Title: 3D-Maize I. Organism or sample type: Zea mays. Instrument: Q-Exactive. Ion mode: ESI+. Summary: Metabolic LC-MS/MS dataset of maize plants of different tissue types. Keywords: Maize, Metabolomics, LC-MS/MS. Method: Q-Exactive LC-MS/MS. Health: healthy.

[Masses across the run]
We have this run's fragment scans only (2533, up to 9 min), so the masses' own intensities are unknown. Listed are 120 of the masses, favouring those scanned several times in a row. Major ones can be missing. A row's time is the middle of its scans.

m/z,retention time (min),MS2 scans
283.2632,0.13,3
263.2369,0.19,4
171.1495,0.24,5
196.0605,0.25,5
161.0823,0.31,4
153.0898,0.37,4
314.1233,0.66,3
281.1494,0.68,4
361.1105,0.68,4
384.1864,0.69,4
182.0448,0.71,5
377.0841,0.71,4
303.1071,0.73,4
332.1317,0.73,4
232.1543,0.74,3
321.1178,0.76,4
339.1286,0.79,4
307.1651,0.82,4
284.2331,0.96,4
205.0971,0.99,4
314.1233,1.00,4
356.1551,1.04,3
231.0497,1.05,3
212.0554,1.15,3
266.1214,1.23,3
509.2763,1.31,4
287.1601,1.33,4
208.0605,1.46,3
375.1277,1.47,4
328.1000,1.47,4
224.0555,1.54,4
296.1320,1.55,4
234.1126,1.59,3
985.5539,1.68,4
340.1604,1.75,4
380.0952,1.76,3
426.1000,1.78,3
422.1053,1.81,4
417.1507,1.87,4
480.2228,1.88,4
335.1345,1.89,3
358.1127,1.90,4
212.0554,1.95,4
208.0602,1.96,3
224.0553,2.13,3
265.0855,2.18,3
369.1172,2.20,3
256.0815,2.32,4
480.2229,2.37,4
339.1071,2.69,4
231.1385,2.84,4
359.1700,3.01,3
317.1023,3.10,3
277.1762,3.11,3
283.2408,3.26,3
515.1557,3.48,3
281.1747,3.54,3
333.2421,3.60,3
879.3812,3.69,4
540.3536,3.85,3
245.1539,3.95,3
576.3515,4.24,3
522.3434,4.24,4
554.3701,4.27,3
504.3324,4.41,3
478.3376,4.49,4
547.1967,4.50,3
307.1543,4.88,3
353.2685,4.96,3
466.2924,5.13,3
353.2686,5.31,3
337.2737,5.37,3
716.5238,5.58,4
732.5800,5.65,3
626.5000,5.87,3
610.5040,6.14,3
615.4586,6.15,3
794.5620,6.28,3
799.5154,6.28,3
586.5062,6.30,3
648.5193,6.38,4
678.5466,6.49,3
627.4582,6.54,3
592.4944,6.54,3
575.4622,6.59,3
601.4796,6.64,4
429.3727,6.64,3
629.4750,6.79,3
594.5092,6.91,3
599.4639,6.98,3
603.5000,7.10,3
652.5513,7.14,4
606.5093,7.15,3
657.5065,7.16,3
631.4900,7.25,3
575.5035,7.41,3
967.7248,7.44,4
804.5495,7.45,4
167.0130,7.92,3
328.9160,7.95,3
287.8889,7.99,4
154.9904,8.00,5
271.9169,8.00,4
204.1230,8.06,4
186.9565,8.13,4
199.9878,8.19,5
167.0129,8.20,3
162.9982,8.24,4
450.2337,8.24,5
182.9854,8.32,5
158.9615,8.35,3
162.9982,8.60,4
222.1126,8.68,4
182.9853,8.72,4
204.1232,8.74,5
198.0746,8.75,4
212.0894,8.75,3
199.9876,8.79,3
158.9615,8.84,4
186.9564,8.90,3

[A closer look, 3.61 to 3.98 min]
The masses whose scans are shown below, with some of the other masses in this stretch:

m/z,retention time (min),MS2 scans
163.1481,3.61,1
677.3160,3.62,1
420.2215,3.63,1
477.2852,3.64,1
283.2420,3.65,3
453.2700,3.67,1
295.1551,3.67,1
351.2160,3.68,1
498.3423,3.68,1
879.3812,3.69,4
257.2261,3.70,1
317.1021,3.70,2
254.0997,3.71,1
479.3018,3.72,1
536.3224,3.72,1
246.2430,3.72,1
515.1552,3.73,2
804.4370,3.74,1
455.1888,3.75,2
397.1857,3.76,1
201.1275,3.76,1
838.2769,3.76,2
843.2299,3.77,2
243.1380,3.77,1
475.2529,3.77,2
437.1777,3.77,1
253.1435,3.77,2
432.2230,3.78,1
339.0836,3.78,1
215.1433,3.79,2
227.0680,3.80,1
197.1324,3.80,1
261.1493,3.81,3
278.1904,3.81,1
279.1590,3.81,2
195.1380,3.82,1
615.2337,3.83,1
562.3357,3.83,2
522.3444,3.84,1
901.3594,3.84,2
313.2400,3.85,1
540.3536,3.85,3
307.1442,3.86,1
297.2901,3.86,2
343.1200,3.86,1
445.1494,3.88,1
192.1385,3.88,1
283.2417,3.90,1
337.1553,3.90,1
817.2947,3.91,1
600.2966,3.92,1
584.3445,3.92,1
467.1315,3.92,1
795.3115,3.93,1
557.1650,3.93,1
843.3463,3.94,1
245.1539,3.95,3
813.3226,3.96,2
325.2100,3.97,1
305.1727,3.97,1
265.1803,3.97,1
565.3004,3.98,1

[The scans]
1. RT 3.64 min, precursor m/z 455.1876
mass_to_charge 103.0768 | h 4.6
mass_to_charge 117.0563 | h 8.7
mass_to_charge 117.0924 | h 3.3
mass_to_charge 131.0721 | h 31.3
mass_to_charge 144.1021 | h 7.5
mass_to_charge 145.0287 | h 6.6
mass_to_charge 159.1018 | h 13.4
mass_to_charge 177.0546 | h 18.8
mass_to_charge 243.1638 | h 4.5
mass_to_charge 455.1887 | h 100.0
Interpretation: Ion formula probably C20H32NaO10+. This ion alone may not settle the call.

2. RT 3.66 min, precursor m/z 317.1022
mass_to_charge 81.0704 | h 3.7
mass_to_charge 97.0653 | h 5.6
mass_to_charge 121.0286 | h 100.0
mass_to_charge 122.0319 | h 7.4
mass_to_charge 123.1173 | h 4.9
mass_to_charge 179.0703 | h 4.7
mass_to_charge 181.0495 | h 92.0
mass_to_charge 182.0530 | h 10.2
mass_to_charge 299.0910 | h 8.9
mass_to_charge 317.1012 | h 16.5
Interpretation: Ion C17H17O6+, likely [M+H]+ of C17H16O6; structure open.
Annotated peaks:
  m/z 97.0653 C6H9O+
  m/z 121.0286 C7H5O2+
  m/z 179.0703 C10H11O3+
  m/z 181.0495 C9H9O4+
  m/z 299.0910 C17H15O5+
  m/z 317.1012 C17H17O6+ (precursor)
Chance of each structure for C17H16O6 [M+H]+:
  COc1cc(O)c(C(=O)CC(=O)c2ccc(O)cc2)c(OC)c1 (0.13)
  something else (0.87)

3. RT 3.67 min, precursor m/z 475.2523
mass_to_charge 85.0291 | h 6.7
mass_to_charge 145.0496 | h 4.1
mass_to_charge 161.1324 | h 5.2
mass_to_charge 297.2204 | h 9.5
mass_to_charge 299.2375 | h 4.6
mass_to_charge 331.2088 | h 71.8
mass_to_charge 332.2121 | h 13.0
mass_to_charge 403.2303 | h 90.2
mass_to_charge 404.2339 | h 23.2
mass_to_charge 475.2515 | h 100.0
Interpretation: Ion formula probably C21H40NaO10+.
Annotated peaks:
  m/z 85.0291 C4H5O2+
  m/z 145.0496 C6H9O4+
  m/z 161.1324 C12H17+
  m/z 331.2088 C15H32NaO6+
  m/z 403.2303 C18H36NaO8+
  m/z 475.2515 C21H40NaO10+ (precursor)
Chance of each structure for C21H40O10 [M+Na]+:
  CCCCCC(=O)OCCOCCOCCOCCOCCOCCOCCC(=O)O (0.10)
  C=CC(=O)OCCOCCOCCOCCOCCOCCOCCOCCOCC (0.04)
  something else (0.86)

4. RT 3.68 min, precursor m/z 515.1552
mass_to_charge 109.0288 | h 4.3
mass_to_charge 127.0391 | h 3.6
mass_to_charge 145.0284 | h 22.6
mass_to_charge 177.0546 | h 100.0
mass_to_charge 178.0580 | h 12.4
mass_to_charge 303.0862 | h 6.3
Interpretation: Ion C26H27O11+, likely [M+H]+ of C26H26O11; structure open. Class: Cinnamic acids and derivatives.
Annotated peaks:
  m/z 109.0288 C6H5O2+
  m/z 145.0284 C9H5O2+
  m/z 177.0546 C10H9O3+
  m/z 303.0862 C16H15O6+
Chance of each structure for C26H28O12 [M+H-H2O]+:
  COc1cc(C=CC(=O)OC2C(O)C(O)C(O)C(OC(=O)C=Cc3ccc(O)c(OC)c3)C2O)ccc1O (0.09)
  COc1cc(C=CC(=O)OC2C(O)C(O)C(OC(=O)C=Cc3ccc(O)c(OC)c3)C(O)C2O)ccc1O (0.06)
  something else (0.85)

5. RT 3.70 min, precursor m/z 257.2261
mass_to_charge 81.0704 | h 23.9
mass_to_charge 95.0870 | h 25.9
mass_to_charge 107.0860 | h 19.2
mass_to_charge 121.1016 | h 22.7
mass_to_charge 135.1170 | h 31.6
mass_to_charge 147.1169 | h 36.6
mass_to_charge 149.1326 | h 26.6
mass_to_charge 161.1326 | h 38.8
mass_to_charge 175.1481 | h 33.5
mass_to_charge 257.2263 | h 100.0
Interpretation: The ion is C19H29+.
Annotated peaks:
  m/z 81.0704 C6H9+
  m/z 107.0860 C8H11+
  m/z 121.1016 C9H13+
  m/z 135.1170 C10H15+
  m/z 147.1169 C11H15+
  m/z 149.1326 C11H17+
  m/z 161.1326 C12H17+
  m/z 175.1481 C13H19+
  m/z 257.2263 C19H29+ (precursor)
Chance of each structure:
  Androstane-3,17-diol, CC12CCC3C(CCC4CC(O)CCC43C)C1CCC2O as [M+H-2H2O]+ (0.17)
  CC12CCCC1C1CC=C3CC(O)CCC3(C)C1CC2 as [M+H-H2O]+ (0.09)
  CC12CCCC=C1CCC1C2CCC2(C)C(O)CCC12 as [M+H-H2O]+ (0.09)
  something else (0.65)

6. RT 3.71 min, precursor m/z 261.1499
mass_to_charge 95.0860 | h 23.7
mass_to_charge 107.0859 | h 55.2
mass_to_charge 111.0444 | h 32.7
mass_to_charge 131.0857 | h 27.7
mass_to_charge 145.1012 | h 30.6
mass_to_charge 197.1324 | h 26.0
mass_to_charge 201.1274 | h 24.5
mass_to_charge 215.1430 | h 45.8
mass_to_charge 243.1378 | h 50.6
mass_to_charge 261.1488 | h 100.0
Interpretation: The ion is C16H21O3+.
Annotated peaks:
  m/z 95.0860 C7H11+
  m/z 107.0859 C8H11+
  m/z 111.0444 C6H7O2+
  m/z 131.0857 C10H11+
  m/z 145.1012 C11H13+
  m/z 197.1324 C15H17+
  m/z 201.1274 C14H17O+
  m/z 215.1430 C15H19O+
  m/z 243.1378 C16H19O2+
  m/z 261.1488 C16H21O3+ (precursor)

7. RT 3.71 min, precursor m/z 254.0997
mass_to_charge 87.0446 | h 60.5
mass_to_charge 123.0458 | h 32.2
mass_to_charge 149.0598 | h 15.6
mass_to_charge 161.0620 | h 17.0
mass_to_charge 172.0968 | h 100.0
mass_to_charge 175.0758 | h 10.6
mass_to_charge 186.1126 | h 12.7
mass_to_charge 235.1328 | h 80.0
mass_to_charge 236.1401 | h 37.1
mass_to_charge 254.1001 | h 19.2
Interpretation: The ion is C10H17NNaO5+. This ion alone may not settle the call.

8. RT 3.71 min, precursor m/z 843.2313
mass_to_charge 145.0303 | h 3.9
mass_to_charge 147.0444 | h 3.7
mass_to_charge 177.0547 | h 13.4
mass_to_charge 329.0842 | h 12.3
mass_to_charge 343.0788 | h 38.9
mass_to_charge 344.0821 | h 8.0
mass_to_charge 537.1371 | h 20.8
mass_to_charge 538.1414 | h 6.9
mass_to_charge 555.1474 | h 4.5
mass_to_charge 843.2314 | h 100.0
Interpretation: Smiglaside C (Not validated), COc1cc(C=CC(=O)OCC2OC(CO)(OC3OC(COC(C)=O)C(OC(C)=O)C(O)C3OC(C)=O)C(OC(=O)C=Cc3ccc(O)c(OC)c3)C2O)ccc1O or a close isomer (C38H44O20, [M+Na]+). Class: Carboxylic acids and derivatives.
Annotated peaks:
  m/z 147.0444 C9H7O2+
  m/z 177.0547 C10H9O3+
  m/z 329.0842 C12H18NaO9+
  m/z 343.0788 C16H16NaO7+
  m/z 537.1371 C26H26NaO11+
  m/z 555.1474 C26H28NaO12+
  m/z 843.2314 C38H44NaO20+ (precursor)
Chance of each structure for C38H44O20 [M+Na]+:
  Smiglaside C (Not validated), COc1cc(C=CC(=O)OCC2OC(CO)(OC3OC(COC(C)=O)C(OC(C)=O)C(O)C3OC(C)=O)C(OC(=O)C=Cc3ccc(O)c(OC)c3)C2O)ccc1O (0.42)
  COc1cc(C=CC(=O)OCC2OC(COC(C)=O)(OC3OC(COC(C)=O)C(O)C(O)C3OC(C)=O)C(OC(=O)C=Cc3ccc(O)c(OC)c3)C2O)ccc1O (0.04)
  something else (0.54)

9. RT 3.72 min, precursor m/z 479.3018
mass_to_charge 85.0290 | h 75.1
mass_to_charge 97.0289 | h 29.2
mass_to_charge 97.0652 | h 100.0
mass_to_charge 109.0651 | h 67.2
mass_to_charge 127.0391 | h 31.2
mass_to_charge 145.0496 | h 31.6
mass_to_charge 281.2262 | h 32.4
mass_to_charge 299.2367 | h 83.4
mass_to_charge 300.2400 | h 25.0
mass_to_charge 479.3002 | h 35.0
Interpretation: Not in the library, but it fragments like testosterone glucoside (CC12CCC(=O)C=C1CCC1C2CCC2(C)C(OC3OC(CO)C(O)C(O)C3O)CCC12) offset by +28.0313 = +C2H4. Ion C27H43O7+, neutral C27H42O7. The scaffold is a hypothesis.
Annotated peaks:
  m/z 85.0290 C4H5O2+
  m/z 97.0289 C5H5O2+
  m/z 97.0652 C6H9O+
  m/z 109.0651 C7H9O+
  m/z 127.0391 C6H7O3+
  m/z 145.0496 C6H9O4+
  m/z 281.2262 C21H29+
  m/z 299.2367 C21H31O+
  m/z 479.3002 C27H43O7+ (precursor)

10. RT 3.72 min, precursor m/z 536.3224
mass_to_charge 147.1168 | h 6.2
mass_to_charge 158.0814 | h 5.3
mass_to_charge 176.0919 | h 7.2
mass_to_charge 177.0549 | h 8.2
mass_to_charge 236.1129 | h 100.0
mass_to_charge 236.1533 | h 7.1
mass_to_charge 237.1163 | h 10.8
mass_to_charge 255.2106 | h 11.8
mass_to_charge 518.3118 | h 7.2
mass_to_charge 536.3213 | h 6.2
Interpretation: Formula C29H45NO8 ([M+H]+), rings plus double bonds: 8. No structure assigned.
Annotated peaks:
  m/z 147.1168 C11H15+
  m/z 158.0814 C7H12NO3+
  m/z 176.0919 C7H14NO4+
  m/z 177.0549 C10H9O3+
  m/z 236.1129 C9H18NO6+
  m/z 255.2106 C19H27+
  m/z 518.3118 C29H44NO7+
  m/z 536.3213 C29H46NO8+ (precursor)

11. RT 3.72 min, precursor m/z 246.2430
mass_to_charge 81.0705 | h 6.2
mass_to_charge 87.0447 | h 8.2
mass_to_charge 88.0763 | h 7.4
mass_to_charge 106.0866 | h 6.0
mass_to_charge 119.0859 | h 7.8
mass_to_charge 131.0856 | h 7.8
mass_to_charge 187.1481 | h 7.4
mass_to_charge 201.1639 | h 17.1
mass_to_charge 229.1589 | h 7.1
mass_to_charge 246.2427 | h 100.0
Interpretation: Ion formula probably C14H32NO2+.

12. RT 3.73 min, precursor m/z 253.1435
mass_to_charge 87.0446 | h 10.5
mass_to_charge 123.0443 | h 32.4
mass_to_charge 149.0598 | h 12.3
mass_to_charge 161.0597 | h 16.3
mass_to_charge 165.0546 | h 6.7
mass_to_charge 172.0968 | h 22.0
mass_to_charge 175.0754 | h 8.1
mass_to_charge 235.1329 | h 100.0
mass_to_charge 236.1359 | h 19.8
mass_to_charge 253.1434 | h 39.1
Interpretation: The ion is C14H21O4+.
Annotated peaks:
  m/z 87.0446 C4H7O2+
  m/z 123.0443 C7H7O2+
  m/z 149.0598 C9H9O2+
  m/z 165.0546 C9H9O3+
  m/z 175.0754 C11H11O2+
  m/z 235.1329 C14H19O3+
  m/z 253.1434 C14H21O4+ (precursor)

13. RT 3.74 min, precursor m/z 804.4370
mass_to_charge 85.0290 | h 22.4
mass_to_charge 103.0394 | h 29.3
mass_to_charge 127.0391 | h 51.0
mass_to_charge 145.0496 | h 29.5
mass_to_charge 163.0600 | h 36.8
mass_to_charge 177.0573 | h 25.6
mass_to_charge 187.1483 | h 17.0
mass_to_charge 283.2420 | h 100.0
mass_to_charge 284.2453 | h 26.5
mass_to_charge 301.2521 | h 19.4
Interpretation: Ion formula probably C39H66NO16+.
Annotated peaks:
  m/z 85.0290 C4H5O2+
  m/z 103.0394 C4H7O3+
  m/z 127.0391 C6H7O3+
  m/z 145.0496 C6H9O4+
  m/z 163.0600 C6H11O5+
  m/z 177.0573 C13H7N+•
  m/z 187.1483 C14H19+
  m/z 283.2420 C21H31+
  m/z 301.2521 C21H33O+

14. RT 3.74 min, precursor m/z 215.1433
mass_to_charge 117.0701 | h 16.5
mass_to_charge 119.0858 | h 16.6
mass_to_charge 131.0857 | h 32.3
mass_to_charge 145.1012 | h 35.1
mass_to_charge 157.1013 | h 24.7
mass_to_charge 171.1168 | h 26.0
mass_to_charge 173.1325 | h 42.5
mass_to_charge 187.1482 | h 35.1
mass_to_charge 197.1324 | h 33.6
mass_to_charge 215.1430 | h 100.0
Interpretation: The ion is C15H19O+.
Annotated peaks:
  m/z 117.0701 C9H9+
  m/z 119.0858 C9H11+
  m/z 131.0857 C10H11+
  m/z 145.1012 C11H13+
  m/z 157.1013 C12H13+
  m/z 171.1168 C13H15+
  m/z 173.1325 C13H17+
  m/z 187.1482 C14H19+
  m/z 197.1324 C15H17+
  m/z 215.1430 C15H19O+ (precursor)

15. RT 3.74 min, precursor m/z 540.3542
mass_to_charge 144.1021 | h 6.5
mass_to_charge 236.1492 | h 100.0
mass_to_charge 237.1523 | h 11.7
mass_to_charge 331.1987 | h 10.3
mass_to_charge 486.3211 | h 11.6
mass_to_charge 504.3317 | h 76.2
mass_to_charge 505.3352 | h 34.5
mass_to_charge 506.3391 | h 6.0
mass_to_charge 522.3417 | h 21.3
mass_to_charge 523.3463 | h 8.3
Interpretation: Ion formula probably C29H50NO8+.
Annotated peaks:
  m/z 144.1021 C7H14NO2+
  m/z 236.1492 C10H22NO5+
  m/z 486.3211 C29H44NO5+
  m/z 504.3317 C29H46NO6+
  m/z 522.3417 C29H48NO7+

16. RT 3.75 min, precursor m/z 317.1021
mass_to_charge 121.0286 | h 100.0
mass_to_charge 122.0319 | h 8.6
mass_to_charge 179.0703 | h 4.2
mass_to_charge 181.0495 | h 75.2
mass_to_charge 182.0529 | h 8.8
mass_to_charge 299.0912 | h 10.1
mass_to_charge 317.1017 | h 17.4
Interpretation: The ion is C17H17O6+.
Annotated peaks:
  m/z 121.0286 C7H5O2+
  m/z 179.0703 C10H11O3+
  m/z 181.0495 C9H9O4+
  m/z 299.0912 C17H15O5+
  m/z 317.1017 C17H17O6+ (precursor)

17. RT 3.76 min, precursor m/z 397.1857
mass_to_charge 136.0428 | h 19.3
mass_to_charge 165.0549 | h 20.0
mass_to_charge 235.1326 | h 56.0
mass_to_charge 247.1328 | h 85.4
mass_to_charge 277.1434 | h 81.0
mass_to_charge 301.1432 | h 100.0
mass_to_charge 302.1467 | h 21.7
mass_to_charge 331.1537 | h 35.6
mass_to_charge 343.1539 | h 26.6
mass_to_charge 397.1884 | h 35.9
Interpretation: The ion is C20H29O8+.
Annotated peaks:
  m/z 165.0549 C9H9O3+
  m/z 235.1326 C14H19O3+
  m/z 247.1328 C15H19O3+
  m/z 277.1434 C16H21O4+
  m/z 301.1432 C18H21O4+
  m/z 331.1537 C19H23O5+
  m/z 343.1539 C20H23O5+
  m/z 397.1884 C20H29O8+ (precursor)

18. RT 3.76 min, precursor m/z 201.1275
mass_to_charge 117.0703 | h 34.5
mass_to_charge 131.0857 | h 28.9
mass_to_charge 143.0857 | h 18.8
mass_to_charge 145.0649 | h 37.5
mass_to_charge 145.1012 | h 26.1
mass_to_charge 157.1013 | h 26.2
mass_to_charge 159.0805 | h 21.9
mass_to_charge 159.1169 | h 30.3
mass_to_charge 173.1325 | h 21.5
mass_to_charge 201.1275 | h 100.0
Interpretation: The ion is C14H17O+.
Annotated peaks:
  m/z 117.0703 C9H9+
  m/z 131.0857 C10H11+
  m/z 143.0857 C11H11+
  m/z 145.0649 C10H9O+
  m/z 145.1012 C11H13+
  m/z 157.1013 C12H13+
  m/z 159.0805 C11H11O+
  m/z 159.1169 C12H15+
  m/z 173.1325 C13H17+
  m/z 201.1275 C14H17O+ (precursor)

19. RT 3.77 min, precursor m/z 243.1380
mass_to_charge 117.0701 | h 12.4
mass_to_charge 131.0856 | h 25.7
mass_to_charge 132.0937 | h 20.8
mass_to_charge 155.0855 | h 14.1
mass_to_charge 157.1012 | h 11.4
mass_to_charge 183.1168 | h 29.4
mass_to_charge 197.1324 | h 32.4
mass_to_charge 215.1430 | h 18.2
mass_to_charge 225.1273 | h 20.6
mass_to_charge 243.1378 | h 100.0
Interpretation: The ion is C16H19O2+.
Annotated peaks:
  m/z 117.0701 C9H9+
  m/z 131.0856 C10H11+
  m/z 132.0937 C10H12+•
  m/z 155.0855 C12H11+
  m/z 157.1012 C12H13+
  m/z 183.1168 C14H15+
  m/z 197.1324 C15H17+
  m/z 215.1430 C15H19O+
  m/z 225.1273 C16H17O+
  m/z 243.1378 C16H19O2+ (precursor)

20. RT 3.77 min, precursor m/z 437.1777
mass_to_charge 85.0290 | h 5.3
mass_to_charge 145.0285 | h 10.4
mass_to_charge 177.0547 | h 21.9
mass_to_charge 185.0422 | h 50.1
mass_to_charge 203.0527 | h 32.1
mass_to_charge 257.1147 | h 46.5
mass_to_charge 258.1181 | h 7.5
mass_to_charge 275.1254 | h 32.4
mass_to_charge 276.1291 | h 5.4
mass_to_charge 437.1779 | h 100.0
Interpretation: Ion C20H30NaO9+, likely [M+Na]+ of C20H30O9; structure open.
Annotated peaks:
  m/z 85.0290 C4H5O2+
  m/z 145.0285 C9H5O2+
  m/z 177.0547 C10H9O3+
  m/z 185.0422 C6H10NaO5+
  m/z 203.0527 C6H12NaO6+
  m/z 257.1147 C14H18NaO3+
  m/z 275.1254 C14H20NaO4+
  m/z 437.1779 C20H30NaO9+ (precursor)

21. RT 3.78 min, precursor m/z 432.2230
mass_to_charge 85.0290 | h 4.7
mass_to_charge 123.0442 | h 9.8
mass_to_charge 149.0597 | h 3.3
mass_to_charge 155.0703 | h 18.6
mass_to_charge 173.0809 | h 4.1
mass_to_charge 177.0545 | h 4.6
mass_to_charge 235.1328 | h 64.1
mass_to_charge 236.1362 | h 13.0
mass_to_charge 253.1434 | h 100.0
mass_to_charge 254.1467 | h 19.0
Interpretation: Comes out with scan 20, and together they fit one molecule, C20H30O9, as [M+Na]+ there and [M+NH4]+ here. So this ion is probably C20H34NO9+.
Annotated peaks:
  m/z 85.0290 C4H5O2+
  m/z 123.0442 C7H7O2+
  m/z 155.0703 C8H11O3+
  m/z 173.0809 C8H13O4+
  m/z 177.0545 C10H9O3+
  m/z 235.1328 C14H19O3+
  m/z 253.1434 C14H21O4+
Chance of each structure for C20H30O9 [M+NH4]+:
  CCCCCCCc1cc(OC2OC(CO)C(O)C(O)C2O)cc(O)c1C(=O)O (in silico) (0.15)
  CCCCCCCc1cc(O)cc(OC2OC(CO)C(O)C(O)C2O)c1C(=O)O (in silico) (0.03)
  something else (0.82)

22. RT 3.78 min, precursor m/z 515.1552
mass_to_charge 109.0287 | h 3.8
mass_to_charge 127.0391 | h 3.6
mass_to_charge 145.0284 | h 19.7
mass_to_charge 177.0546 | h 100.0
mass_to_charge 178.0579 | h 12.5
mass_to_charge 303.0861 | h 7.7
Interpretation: Ion C26H27O11+, likely [M+H]+ of C26H26O11; structure open. Class: Cinnamic acids and derivatives.
Annotated peaks:
  m/z 145.0284 C9H5O2+
  m/z 177.0546 C10H9O3+
  m/z 303.0861 C16H15O6+
Chance of each structure for C26H28O12 [M+H-H2O]+:
  COc1cc(C=CC(=O)OC2C(O)C(O)C(O)C(OC(=O)C=Cc3ccc(O)c(OC)c3)C2O)ccc1O (0.09)
  COc1cc(C=CC(=O)OC2C(O)C(O)C(OC(=O)C=Cc3ccc(O)c(OC)c3)C(O)C2O)ccc1O (0.06)
  something else (0.85)

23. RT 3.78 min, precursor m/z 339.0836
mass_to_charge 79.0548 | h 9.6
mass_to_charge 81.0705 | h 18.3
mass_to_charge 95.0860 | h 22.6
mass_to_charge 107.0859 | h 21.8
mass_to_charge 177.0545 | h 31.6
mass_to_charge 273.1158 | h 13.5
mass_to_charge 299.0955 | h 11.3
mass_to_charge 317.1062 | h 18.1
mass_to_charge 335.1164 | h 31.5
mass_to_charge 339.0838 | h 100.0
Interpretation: Appears at about the same time as scan 2, and the two masses fit one molecule, C17H16O6, as [M+H]+ there and [M+Na]+ here. That would make the ion C17H16NaO6+.

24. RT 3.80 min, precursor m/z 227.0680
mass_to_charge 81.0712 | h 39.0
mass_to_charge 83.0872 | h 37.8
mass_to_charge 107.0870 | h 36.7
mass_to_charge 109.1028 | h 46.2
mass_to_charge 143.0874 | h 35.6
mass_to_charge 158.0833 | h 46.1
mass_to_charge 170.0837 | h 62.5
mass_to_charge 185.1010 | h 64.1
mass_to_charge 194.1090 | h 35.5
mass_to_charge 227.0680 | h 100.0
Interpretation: No formula scored well. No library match.

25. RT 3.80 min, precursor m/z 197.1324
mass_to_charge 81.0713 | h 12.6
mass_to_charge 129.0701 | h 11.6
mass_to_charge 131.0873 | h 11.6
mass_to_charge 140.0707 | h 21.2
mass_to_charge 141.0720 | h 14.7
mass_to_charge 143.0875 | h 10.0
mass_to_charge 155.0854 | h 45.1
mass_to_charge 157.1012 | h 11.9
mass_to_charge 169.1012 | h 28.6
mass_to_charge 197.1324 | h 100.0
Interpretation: The ion is C15H17+. This ion alone may not settle the call.

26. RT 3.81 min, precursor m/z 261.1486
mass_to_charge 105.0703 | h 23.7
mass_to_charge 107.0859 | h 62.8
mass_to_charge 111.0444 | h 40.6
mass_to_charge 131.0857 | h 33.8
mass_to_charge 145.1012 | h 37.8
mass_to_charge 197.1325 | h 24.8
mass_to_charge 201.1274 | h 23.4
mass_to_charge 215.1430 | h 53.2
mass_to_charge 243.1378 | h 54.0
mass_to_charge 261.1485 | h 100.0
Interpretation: The ion is C16H21O3+.
Annotated peaks:
  m/z 105.0703 C8H9+
  m/z 107.0859 C8H11+
  m/z 111.0444 C6H7O2+
  m/z 131.0857 C10H11+
  m/z 145.1012 C11H13+
  m/z 197.1325 C15H17+
  m/z 201.1274 C14H17O+
  m/z 215.1430 C15H19O+
  m/z 243.1378 C16H19O2+
  m/z 261.1485 C16H21O3+ (precursor)

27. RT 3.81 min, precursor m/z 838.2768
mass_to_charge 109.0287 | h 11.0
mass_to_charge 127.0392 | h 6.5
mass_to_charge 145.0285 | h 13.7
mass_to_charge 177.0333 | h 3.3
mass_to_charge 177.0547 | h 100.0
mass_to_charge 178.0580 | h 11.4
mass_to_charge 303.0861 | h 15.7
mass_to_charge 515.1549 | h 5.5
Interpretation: Appears at about the same time as scan 8, and the two masses fit one molecule, C38H44O20, as [M+Na]+ there and [M+NH4]+ here. Smiglaside C (Not validated), COc1cc(C=CC(=O)OCC2OC(CO)(OC3OC(COC(C)=O)C(OC(C)=O)C(O)C3OC(C)=O)C(OC(=O)C=Cc3ccc(O)c(OC)c3)C2O)ccc1O or a close isomer (C38H44O20, [M+NH4]+). Class: Carboxylic acids and derivatives.
Annotated peaks:
  m/z 109.0287 C6H5O2+
  m/z 127.0392 C6H7O3+
  m/z 145.0285 C9H5O2+
  m/z 177.0547 C10H9O3+
  m/z 303.0861 C16H15O6+
  m/z 515.1549 C26H27O11+
Chance of each structure for C38H44O20 [M+NH4]+:
  Smiglaside C (Not validated), COc1cc(C=CC(=O)OCC2OC(CO)(OC3OC(COC(C)=O)C(OC(C)=O)C(O)C3OC(C)=O)C(OC(=O)C=Cc3ccc(O)c(OC)c3)C2O)ccc1O (0.35)
  COc1cc(C=CC(=O)OCC2OC(COC(C)=O)(OC3OC(COC(C)=O)C(O)C(O)C3O)C(OC(=O)C=Cc3ccc(O)c(OC)c3)C2OC(C)=O)ccc1O (0.03)
  something else (0.62)

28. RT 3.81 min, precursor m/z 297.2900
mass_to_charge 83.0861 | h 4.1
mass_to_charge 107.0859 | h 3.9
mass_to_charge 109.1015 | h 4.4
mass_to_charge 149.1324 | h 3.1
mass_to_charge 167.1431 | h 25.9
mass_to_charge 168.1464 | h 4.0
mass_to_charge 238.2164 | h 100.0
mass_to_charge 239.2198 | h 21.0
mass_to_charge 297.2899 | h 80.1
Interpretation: The ion is C18H37N2O+.
Annotated peaks:
  m/z 83.0861 C6H11+
  m/z 109.1015 C8H13+
  m/z 167.1431 C11H19O+
  m/z 238.2164 C15H28NO+
  m/z 297.2899 C18H37N2O+ (precursor)

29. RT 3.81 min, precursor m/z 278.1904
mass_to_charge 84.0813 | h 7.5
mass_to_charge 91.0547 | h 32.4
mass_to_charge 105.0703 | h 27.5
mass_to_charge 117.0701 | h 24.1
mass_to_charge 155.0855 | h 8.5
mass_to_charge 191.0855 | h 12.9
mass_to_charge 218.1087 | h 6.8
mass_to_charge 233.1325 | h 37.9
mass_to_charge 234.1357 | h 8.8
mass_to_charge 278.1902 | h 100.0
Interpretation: [M+H]+ of C20H23N. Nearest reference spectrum Amitriptyline, CN(C)CCC=C1c2ccccc2CCc2ccccc21; the fit is partial, so an isomer is as likely. Compound class: Dibenzocycloheptenes.
Annotated peaks:
  m/z 84.0813 C5H10N+
  m/z 91.0547 C7H7+
  m/z 105.0703 C8H9+
  m/z 117.0701 C9H9+
  m/z 155.0855 C12H11+
  m/z 191.0855 C15H11+
  m/z 218.1087 C17H14+•
  m/z 233.1325 C18H17+
  m/z 278.1902 C20H24N+ (precursor)

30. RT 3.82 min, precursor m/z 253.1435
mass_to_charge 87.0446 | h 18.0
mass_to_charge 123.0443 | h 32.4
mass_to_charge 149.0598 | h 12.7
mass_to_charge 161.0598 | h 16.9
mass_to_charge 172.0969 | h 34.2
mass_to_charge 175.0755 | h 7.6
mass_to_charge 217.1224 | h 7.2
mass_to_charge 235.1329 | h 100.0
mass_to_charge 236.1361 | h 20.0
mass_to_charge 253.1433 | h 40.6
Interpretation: Ion C14H21O4+, likely [M+H]+ of C14H20O4; structure open.
Annotated peaks:
  m/z 87.0446 C4H7O2+
  m/z 123.0443 C7H7O2+
  m/z 149.0598 C9H9O2+
  m/z 175.0755 C11H11O2+
  m/z 217.1224 C14H17O2+
  m/z 235.1329 C14H19O3+
  m/z 253.1433 C14H21O4+ (precursor)
Chance of each structure for C14H20O4 [M+H]+:
  2,4-dihydroxy-6-(5-methylhexyl)benzoic acid, CC(C)CCCCc1cc(O)cc(O)c1C(=O)O (0.16)
  2-heptyl-4,6-dihydroxybenzoic acid, CCCCCCCc1cc(O)cc(O)c1C(=O)O (in silico) (0.11)
  something else (0.73)

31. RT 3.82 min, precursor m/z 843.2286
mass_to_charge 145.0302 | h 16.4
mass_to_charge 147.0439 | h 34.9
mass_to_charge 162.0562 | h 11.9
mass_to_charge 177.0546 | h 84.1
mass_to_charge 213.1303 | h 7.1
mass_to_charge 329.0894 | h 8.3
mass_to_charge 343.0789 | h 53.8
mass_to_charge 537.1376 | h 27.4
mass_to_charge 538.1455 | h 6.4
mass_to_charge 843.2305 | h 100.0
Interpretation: Ion C38H44NaO20+, likely [M+Na]+ of C38H44O20; structure open. Class: Carboxylic acids and derivatives.
Annotated peaks:
  m/z 147.0439 C9H7O2+
  m/z 177.0546 C10H9O3+
  m/z 343.0789 C16H16NaO7+
  m/z 843.2305 C38H44NaO20+ (precursor)
Chance of each structure for C38H44O20 [M+Na]+:
  Smiglaside C (Not validated), COc1cc(C=CC(=O)OCC2OC(CO)(OC3OC(COC(C)=O)C(OC(C)=O)C(O)C3OC(C)=O)C(OC(=O)C=Cc3ccc(O)c(OC)c3)C2O)ccc1O (0.24)
  something else (0.76)

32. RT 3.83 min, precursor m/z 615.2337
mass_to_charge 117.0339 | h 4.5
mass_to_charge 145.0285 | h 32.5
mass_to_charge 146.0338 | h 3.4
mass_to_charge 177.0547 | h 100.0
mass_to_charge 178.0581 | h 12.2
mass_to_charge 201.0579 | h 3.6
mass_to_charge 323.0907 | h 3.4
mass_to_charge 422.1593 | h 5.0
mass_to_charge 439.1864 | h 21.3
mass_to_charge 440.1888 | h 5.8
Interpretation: Ion formula probably C34H35N2O9+.
Annotated peaks:
  m/z 117.0339 C8H5O+
  m/z 145.0285 C9H5O2+
  m/z 177.0547 C10H9O3+
  m/z 422.1593 C24H24NO6+
  m/z 439.1864 C24H27N2O6+

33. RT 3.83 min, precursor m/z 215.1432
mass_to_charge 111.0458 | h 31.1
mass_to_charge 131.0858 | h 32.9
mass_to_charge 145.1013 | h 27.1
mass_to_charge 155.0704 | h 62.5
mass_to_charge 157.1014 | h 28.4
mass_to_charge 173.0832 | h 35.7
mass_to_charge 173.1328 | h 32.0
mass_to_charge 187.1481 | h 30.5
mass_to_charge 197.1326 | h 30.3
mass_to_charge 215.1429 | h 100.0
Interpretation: The ion is C15H19O+.

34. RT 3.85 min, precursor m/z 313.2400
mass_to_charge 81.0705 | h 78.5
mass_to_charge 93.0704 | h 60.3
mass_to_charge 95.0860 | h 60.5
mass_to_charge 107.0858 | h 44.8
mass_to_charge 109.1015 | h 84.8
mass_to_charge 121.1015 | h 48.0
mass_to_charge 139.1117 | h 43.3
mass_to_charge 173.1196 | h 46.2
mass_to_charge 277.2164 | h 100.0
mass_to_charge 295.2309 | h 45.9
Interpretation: Losses from the precursor: H2O to 295.2309. Low-mass fragments fit 121.1015 C9H13+, 109.1015 C8H13+, 107.0858 C8H11+, 95.0860 C7H11+, 93.0704 C7H9+, 81.0705 C6H9+. No formula scored well. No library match.

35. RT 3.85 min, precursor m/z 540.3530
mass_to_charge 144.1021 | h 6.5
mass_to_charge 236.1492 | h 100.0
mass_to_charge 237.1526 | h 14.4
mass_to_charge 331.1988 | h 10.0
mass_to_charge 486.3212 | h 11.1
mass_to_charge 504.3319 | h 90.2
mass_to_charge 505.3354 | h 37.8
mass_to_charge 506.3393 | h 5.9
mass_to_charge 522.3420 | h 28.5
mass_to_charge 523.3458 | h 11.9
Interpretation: Ion formula probably C29H50NO8+.
Annotated peaks:
  m/z 144.1021 C7H14NO2+
  m/z 236.1492 C10H22NO5+
  m/z 486.3212 C29H44NO5+
  m/z 504.3319 C29H46NO6+
  m/z 522.3420 C29H48NO7+

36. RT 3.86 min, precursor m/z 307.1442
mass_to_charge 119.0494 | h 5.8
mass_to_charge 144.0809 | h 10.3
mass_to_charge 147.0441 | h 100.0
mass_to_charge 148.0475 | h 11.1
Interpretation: Tentatively O=C(C=Cc1ccc(O)cc1)NCCc1c[nH]c2ccccc12 (C19H18N2O2, [M+H]+). Class: Indoles and derivatives.
Annotated peaks:
  m/z 119.0494 C8H7O+
  m/z 144.0809 C10H10N+
  m/z 147.0441 C9H7O2+
Chance of each structure for C19H18N2O2 [M+H]+:
  O=C(C=Cc1ccc(O)cc1)NCCc1c[nH]c2ccccc12 (0.57)
  O=C(C=Cc1ccc(O)cc1)NCCc1cc2ccccc2[nH]1 (0.03)
  something else (0.40)

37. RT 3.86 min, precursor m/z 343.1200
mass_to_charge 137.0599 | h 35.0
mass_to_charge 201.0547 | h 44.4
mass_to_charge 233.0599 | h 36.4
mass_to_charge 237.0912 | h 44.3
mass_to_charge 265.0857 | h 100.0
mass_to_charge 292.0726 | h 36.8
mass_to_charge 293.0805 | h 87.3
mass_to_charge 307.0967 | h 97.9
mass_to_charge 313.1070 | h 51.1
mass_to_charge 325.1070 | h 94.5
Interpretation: Ion C19H19O6+, likely [M+H]+ of C19H18O6; structure open.
Annotated peaks:
  m/z 137.0599 C8H9O2+
  m/z 201.0547 C12H9O3+
  m/z 233.0599 C16H9O2+
  m/z 237.0912 C16H13O2+
  m/z 265.0857 C17H13O3+
  m/z 292.0726 C18H12O4+•
  m/z 293.0805 C18H13O4+
  m/z 307.0967 C19H15O4+
  m/z 313.1070 C18H17O5+
  m/z 325.1070 C19H17O5+
Chance of each structure for C19H18O6 [M+H]+:
  Decarboxylated 8,5'-diferulic acid, COc1cc(C=Cc2cc(C=CC(=O)O)cc(OC)c2O)ccc1O (0.10)
  COc1cc(C=Cc2cc(O)c(OC)cc2C=CC(=O)O)ccc1O (0.04)
  something else (0.86)

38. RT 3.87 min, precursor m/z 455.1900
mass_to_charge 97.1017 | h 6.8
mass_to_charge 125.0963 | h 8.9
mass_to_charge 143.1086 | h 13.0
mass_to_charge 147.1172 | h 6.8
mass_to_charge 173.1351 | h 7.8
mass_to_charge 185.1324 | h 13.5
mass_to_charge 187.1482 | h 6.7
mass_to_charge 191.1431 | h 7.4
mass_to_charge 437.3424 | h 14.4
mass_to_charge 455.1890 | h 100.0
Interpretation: Low-mass fragments fit 147.1172 C11H15+, 97.1017 C7H13+. No formula scored well. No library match.

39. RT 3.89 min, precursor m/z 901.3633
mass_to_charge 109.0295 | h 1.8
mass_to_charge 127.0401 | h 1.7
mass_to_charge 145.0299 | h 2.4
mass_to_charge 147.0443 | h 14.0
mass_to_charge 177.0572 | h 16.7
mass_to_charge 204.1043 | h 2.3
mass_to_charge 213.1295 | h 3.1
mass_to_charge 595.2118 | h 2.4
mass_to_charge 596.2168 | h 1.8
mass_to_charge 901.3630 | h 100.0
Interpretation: Ion C48H54N4NaO12+, likely [M+Na]+ of C48H54N4O12; structure open. This ion alone may not settle the call.
Annotated peaks:
  m/z 109.0295 C6H5O2+
  m/z 127.0401 C6H7O3+
  m/z 147.0443 C9H7O2+
  m/z 177.0572 C13H7N+•
  m/z 901.3630 C48H54N4NaO12+ (precursor)

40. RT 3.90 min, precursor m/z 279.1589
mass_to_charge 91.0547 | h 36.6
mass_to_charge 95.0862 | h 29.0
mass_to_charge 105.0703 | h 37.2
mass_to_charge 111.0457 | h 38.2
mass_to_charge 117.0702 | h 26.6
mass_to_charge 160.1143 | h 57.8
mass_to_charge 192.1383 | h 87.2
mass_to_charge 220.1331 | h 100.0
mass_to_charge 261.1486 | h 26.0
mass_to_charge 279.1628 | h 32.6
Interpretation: The ion is C16H23O4+.

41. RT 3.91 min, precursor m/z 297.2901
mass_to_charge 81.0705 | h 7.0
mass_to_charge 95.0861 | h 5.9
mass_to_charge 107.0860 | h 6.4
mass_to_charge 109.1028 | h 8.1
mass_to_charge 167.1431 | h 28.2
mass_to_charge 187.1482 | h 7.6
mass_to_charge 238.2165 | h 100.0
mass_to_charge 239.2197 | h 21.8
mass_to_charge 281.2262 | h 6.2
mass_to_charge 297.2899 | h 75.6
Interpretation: Losses from the precursor: C3H9N to 238.2165. Ranked ion formulas (unconfirmed): C18H37N2O+ 0.54. The first would be C18H36N2O as [M+H]+. If C18H37N2O+: assigned ions: 238.2165 C15H28NO+, 167.1431 C11H19O+, 107.0860 C8H11+, 95.0861 C7H11+, 81.0705 C6H9+. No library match.

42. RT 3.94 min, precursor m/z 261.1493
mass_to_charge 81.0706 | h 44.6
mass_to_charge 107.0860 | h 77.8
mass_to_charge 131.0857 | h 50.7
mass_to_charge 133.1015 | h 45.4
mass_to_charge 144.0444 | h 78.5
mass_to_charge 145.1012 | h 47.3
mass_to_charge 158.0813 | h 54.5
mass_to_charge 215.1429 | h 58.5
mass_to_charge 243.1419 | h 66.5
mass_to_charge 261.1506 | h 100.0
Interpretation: The ion is C16H21O3+.

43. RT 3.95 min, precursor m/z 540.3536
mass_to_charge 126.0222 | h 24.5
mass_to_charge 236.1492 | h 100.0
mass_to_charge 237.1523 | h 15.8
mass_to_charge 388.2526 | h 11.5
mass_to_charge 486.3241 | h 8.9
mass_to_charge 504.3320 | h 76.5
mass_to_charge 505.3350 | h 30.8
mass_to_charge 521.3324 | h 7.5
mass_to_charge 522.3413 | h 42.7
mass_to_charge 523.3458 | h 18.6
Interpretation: Ion formula probably C29H50NO8+.
Annotated peaks:
  m/z 236.1492 C10H22NO5+
  m/z 486.3241 C29H44NO5+
  m/z 504.3320 C29H46NO6+
  m/z 522.3413 C29H48NO7+

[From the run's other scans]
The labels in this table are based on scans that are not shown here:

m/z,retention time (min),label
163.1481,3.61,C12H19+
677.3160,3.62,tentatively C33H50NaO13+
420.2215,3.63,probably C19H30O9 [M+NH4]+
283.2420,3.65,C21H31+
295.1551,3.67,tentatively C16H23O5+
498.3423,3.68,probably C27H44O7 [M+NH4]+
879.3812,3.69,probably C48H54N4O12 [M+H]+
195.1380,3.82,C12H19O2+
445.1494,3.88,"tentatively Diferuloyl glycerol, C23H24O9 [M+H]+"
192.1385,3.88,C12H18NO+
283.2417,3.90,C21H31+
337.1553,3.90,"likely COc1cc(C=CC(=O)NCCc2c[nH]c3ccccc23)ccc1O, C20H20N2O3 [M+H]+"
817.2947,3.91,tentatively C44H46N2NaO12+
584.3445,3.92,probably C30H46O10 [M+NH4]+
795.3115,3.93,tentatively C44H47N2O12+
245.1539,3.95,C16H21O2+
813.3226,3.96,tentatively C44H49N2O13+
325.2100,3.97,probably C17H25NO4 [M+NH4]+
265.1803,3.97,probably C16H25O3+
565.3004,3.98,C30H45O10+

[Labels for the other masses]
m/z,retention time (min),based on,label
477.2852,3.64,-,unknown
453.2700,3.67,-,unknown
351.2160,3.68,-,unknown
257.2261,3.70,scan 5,C19H29+
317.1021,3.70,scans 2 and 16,probably C17H16O6 [M+H]+
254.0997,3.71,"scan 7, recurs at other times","probably C10H17NNaO5+ (perhaps background, or a peak's tail)"
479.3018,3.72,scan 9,C27H43O7+
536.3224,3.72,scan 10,probably C29H45NO8 [M+H]+
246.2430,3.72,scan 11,tentatively C14H32NO2+
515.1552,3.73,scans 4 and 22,probably C26H26O11 [M+H]+
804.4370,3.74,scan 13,tentatively C39H66NO16+
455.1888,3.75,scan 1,tentatively C20H32NaO10+
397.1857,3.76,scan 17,C20H29O8+
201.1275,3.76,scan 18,C14H17O+
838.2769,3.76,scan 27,"Smiglaside C (Not validated) or an isomer, C38H44O20 [M+NH4]+"
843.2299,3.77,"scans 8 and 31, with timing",probably [M+Na]+ of the molecule that gives 838.2769 (Smiglaside C (Not validated) or an isomer)
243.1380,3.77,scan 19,C16H19O2+
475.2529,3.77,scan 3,tentatively C21H40NaO10+
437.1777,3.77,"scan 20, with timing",probably [M+Na]+ of the molecule that gives 432.2230 (C20H30O9)
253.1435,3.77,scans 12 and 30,probably C14H20O4 [M+H]+
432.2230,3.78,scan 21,probably C20H30O9 [M+NH4]+
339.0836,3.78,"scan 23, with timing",probably [M+Na]+ of the molecule that gives 317.1021 (C17H16O6)
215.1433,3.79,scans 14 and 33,C15H19O+
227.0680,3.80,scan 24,unknown
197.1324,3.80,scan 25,probably C15H17+
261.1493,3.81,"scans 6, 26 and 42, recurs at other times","C16H21O3+ (perhaps background, or a peak's tail)"
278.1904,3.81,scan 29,"tentatively Amitriptyline or an isomer, C20H23N [M+H]+"
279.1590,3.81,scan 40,probably C16H23O4+
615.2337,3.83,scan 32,tentatively C34H35N2O9+
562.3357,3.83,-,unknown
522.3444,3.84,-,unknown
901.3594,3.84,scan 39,probably C48H54N4O12 [M+Na]+
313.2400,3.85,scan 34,unknown
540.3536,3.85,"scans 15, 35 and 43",tentatively C29H50NO8+
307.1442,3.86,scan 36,"tentatively O=C(C=Cc1ccc(O)cc1)NCCc1c[nH]c2ccccc12, C19H18N2O2 [M+H]+"
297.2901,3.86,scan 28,C18H37N2O+
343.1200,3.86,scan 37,probably C19H18O6 [M+H]+
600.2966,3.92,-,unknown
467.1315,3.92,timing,probably [M+Na]+ of the molecule that gives 445.1494 (tentatively Diferuloyl glycerol)
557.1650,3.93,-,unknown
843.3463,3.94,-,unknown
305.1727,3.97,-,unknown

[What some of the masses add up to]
- At 3.70 min, 2 masses probably come from one molecule, C17H16O6: 317.1021 [M+H]+ and 339.0836 [M+Na]+.
- At 3.76 min, 2 masses probably come from one molecule, Smiglaside C (Not validated) or an isomer (C38H44O20): 838.2769 [M+NH4]+ and 843.2299 [M+Na]+.
- At 3.78 min, 2 masses probably come from one molecule, C20H30O9: 432.2230 [M+NH4]+ and 437.1777 [M+Na]+.
- At 3.88 min, 2 masses probably come from one molecule, tentatively Diferuloyl glycerol (C23H24O9): 445.1494 [M+H]+ and 467.1315 [M+Na]+.